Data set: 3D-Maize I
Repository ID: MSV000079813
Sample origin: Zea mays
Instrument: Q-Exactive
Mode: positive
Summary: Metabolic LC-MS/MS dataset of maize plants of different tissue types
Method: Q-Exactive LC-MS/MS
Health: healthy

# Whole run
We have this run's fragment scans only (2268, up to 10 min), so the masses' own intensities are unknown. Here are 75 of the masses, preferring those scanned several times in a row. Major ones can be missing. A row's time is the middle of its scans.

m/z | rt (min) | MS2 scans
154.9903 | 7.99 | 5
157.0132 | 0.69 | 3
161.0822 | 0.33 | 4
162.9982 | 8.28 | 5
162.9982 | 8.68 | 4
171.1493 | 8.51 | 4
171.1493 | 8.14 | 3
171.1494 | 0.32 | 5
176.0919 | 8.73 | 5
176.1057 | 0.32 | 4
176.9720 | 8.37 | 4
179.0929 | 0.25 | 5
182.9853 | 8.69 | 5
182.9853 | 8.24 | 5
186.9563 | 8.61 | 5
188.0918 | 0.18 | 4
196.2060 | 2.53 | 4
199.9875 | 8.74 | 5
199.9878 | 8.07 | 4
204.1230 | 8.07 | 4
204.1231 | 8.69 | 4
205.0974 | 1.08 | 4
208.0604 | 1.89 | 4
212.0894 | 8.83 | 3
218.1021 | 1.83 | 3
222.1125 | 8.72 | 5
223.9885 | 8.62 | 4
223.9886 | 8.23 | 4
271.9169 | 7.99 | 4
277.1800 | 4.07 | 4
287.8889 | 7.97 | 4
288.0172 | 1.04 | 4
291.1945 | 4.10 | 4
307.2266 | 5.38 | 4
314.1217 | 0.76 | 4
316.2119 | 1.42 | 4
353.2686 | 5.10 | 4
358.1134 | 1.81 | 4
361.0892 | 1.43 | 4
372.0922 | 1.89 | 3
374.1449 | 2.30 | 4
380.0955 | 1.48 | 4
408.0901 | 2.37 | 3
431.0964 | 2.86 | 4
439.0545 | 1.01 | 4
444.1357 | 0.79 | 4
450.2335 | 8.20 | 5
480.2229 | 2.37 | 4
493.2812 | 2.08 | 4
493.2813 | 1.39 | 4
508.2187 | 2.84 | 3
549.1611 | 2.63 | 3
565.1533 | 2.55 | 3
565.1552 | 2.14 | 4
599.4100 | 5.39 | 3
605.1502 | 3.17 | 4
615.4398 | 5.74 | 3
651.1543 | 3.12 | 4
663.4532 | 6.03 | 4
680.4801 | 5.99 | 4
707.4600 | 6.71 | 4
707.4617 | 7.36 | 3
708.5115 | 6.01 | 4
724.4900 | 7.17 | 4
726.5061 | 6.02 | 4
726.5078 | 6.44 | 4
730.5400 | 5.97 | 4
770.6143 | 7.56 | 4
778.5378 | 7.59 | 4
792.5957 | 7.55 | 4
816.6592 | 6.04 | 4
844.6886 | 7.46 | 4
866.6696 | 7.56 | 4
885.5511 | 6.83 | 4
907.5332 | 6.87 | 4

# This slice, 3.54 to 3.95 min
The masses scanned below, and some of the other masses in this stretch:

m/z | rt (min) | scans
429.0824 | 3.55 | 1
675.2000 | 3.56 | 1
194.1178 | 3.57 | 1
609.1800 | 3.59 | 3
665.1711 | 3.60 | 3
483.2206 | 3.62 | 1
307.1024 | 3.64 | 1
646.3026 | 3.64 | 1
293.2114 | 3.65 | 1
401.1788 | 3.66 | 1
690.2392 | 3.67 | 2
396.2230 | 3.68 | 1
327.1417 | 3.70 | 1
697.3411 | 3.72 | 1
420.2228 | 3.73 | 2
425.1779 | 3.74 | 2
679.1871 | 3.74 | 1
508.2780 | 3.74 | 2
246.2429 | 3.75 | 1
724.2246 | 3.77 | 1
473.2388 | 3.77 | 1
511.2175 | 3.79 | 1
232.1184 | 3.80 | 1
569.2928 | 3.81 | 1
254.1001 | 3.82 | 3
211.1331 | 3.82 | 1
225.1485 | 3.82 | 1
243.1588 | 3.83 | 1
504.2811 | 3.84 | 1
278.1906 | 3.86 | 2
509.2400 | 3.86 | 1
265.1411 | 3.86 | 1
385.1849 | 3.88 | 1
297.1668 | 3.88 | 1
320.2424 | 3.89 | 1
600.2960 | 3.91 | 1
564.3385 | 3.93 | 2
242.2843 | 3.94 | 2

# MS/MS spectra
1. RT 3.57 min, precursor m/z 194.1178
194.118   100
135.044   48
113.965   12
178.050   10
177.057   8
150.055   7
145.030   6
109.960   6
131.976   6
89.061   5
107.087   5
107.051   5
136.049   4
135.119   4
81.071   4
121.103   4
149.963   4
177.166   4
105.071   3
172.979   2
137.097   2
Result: Ion formula C11H16NO2+; adduct and structure open.

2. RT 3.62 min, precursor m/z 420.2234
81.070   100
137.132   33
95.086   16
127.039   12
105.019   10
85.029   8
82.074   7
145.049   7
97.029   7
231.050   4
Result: C19H34NO9+; most likely C19H30O9 as [M+NH4]+. No structure assigned.
Possible structures for C19H30O9 [M+NH4]+ (probability):
C=CC(C)(CCC=C(C)C)OC1OC(COC(=O)CC(=O)O)C(O)C(O)C1O (0.44)
CC(C)=CCCC(C)=CCOC1OC(COC(=O)CC(=O)O)C(O)C(O)C1O (0.33)
other (0.23)

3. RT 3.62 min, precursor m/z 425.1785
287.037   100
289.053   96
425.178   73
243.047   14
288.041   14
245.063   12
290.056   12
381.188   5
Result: Comes out with scan 2, and together they fit one molecule, C19H30O9, as [M+NH4]+ there and [M+Na]+ here. So this ion is probably C19H30NaO9+.
Possible structures for C19H30O9 [M+Na]+ (probability):
C=CC(C)(CCC=C(C)C)OC1OC(COC(=O)CC(=O)O)C(O)C(O)C1O (0.49)
CC(C)=CCCC(C)=CCOC1OC(COC(=O)CC(=O)O)C(O)C(O)C1O (0.18)
other (0.33)

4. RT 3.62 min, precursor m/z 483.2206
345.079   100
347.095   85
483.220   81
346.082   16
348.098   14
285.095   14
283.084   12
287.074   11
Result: C22H36NaO10+; most likely C22H36O10 as [M+Na]+. No structure assigned.

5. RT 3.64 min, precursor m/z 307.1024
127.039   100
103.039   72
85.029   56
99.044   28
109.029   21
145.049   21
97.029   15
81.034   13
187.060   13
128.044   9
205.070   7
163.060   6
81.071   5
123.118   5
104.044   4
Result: Ion formula C12H19O9+; adduct and structure open.

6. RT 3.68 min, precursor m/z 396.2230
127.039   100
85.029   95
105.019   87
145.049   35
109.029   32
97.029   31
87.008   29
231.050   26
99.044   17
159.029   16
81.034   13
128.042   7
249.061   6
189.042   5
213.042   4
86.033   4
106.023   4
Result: C17H34NO9+; most likely C17H30O9 as [M+NH4]+. No structure assigned. Likely class: Fatty Acyls.
Possible structures for C17H30O9 [M+NH4]+ (probability):
CCCCCCCCOC1OC(COC(=O)CC(=O)O)C(O)C(O)C1O (in silico) (0.17)
other (0.83)

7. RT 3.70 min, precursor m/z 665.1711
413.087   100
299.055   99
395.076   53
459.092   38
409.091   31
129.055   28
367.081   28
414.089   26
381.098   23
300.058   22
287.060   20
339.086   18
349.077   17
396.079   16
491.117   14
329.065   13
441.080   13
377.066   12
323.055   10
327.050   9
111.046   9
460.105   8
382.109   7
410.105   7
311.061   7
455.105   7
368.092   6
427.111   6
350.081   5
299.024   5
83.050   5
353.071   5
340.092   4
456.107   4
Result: C30H33O17+; most likely C30H32O17 as [M+H]+. No structure assigned.

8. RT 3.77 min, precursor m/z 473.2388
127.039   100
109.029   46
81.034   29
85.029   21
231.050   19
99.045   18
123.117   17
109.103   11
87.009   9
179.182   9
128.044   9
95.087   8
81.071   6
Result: Ion formula probably C24H33N4O6+. The call may need more than this one scan.

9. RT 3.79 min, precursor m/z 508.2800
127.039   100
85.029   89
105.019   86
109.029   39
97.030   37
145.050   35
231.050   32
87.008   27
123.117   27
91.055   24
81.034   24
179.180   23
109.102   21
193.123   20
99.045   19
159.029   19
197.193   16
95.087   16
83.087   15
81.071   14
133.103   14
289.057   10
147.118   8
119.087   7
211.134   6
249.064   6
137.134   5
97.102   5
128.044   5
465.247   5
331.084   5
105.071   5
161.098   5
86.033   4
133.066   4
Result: Fragments with one fitting formula: 123.117 C9H15+, 109.029 C6H5O2+, 105.019 C3H5O4+, 87.008 C3H3O3+, 85.029 C4H5O2+.

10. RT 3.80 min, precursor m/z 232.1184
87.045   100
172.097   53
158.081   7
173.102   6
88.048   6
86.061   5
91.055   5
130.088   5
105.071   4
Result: Tentatively 2-[acetyl(2-acetyloxyethyl)amino]ethyl acetate, CC(=O)OCCN(CCOC(C)=O)C(C)=O (C10H17NO5, [M+H]+). Likely class: Carboxylic acids and derivatives.
Possible structures for C10H17NO5 [M+H]+ (probability):
2-[acetyl(2-acetyloxyethyl)amino]ethyl acetate, CC(=O)OCCN(CCOC(C)=O)C(C)=O (0.52)
other (0.48)

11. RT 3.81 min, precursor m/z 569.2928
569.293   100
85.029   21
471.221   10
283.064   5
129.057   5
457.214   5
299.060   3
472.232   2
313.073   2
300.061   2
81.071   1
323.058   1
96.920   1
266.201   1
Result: C27H46NaO11+; most likely C27H46O11 as [M+Na]+. No structure assigned. Another ion of the same compound would help confirm this.

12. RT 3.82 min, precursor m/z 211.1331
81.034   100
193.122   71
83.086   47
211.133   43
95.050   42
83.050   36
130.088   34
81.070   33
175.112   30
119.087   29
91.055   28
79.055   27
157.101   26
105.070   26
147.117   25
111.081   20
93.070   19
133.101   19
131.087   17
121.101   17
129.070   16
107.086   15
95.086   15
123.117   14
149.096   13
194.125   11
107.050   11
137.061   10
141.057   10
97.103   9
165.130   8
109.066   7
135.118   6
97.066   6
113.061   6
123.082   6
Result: Ion formula C12H19O3+; adduct and structure open.
Possible structures for C12H18O3 [M+H]+ (probability):
2-furan-octanoic acid, O=C(O)CCCCCCCc1ccco1 (0.30)
other (0.70)

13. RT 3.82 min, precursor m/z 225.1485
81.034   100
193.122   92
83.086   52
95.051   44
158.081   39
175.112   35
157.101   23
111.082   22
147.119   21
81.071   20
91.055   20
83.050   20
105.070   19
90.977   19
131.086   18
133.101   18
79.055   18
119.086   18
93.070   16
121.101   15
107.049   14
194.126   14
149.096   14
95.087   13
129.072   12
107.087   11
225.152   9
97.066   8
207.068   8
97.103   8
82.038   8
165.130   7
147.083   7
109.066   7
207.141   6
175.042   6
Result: C13H21O3+; most likely C13H20O3 as [M+H]+. No structure assigned.
Possible structures for C13H20O3 [M+H]+ (probability):
methyl 8-(furan-2-yl)octanoate, COC(=O)CCCCCCCc1ccco1 (0.35)
other (0.65)

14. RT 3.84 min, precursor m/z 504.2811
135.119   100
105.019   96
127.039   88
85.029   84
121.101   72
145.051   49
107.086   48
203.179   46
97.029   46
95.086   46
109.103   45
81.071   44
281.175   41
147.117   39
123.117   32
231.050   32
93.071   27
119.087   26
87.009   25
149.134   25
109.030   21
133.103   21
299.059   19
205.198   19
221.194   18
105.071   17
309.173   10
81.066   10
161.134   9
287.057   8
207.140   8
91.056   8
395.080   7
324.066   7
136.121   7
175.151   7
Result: C24H42NO10+; most likely C24H38O10 as [M+NH4]+. No structure assigned.

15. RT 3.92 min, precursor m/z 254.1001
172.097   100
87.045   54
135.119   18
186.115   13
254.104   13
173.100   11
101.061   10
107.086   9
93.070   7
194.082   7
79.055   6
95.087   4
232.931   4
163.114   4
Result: C10H17NNaO5+; most likely C10H17NO5 as [M+Na]+. No structure assigned. Likely class: Carboxylic acids and derivatives. Another ion of the same compound would help confirm this.

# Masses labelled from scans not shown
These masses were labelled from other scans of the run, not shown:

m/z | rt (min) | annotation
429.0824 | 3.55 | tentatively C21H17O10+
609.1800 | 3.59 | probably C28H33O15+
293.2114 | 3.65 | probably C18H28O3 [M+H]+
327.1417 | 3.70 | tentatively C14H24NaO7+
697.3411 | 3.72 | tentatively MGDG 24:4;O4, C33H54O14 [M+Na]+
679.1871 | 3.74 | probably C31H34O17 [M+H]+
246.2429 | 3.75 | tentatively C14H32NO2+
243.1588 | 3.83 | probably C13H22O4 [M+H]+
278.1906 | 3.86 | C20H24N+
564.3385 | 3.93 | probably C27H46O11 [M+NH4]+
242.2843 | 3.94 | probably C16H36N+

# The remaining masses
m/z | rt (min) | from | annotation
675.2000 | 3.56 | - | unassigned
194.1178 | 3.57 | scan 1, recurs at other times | C11H16NO2+ (perhaps background, or a peak's tail)
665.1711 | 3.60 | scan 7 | probably C30H32O17 [M+H]+
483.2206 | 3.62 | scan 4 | probably C22H36O10 [M+Na]+
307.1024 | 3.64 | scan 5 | C12H19O9+
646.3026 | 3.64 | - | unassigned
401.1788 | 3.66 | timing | probably [M+Na]+ of the molecule that gives 396.2230 (C17H30O9)
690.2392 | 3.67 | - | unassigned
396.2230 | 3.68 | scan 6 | probably C17H30O9 [M+NH4]+
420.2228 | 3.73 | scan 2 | probably C19H30O9 [M+NH4]+
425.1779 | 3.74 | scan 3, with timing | probably [M+Na]+ of the molecule that gives 420.2228 (C19H30O9)
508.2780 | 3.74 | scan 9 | unassigned
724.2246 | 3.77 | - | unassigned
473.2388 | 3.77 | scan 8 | tentatively C24H33N4O6+
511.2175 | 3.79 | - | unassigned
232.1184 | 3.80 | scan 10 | tentatively 2-[acetyl(2-acetyloxyethyl)amino]ethyl acetate, C10H17NO5 [M+H]+, usually a lab contaminant
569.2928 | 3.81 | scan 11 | probably C27H46O11 [M+Na]+
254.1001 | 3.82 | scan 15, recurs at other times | probably C10H17NO5 [M+Na]+ (perhaps background, or a peak's tail)
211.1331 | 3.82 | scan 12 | C12H19O3+
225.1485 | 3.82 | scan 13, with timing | probably [M+H-H2O]+ of the molecule that gives 243.1588 (C13H22O4)
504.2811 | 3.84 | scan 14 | probably C24H38O10 [M+NH4]+
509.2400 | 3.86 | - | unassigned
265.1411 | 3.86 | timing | probably [M+Na]+ of the molecule that gives 243.1588 (C13H22O4)
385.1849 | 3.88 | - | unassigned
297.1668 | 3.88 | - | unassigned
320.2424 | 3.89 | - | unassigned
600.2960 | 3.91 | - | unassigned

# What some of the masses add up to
- At 3.68 min, 2 masses probably come from one molecule, C17H30O9: 396.2230 [M+NH4]+ and 401.1788 [M+Na]+.
- At 3.73 min, 2 masses probably come from one molecule, C19H30O9: 420.2228 [M+NH4]+ and 425.1779 [M+Na]+.
- At 3.83 min, 3 masses probably come from one molecule, C13H22O4: 243.1588 [M+H]+, 265.1411 [M+Na]+ and 225.1485 [M+H-H2O]+.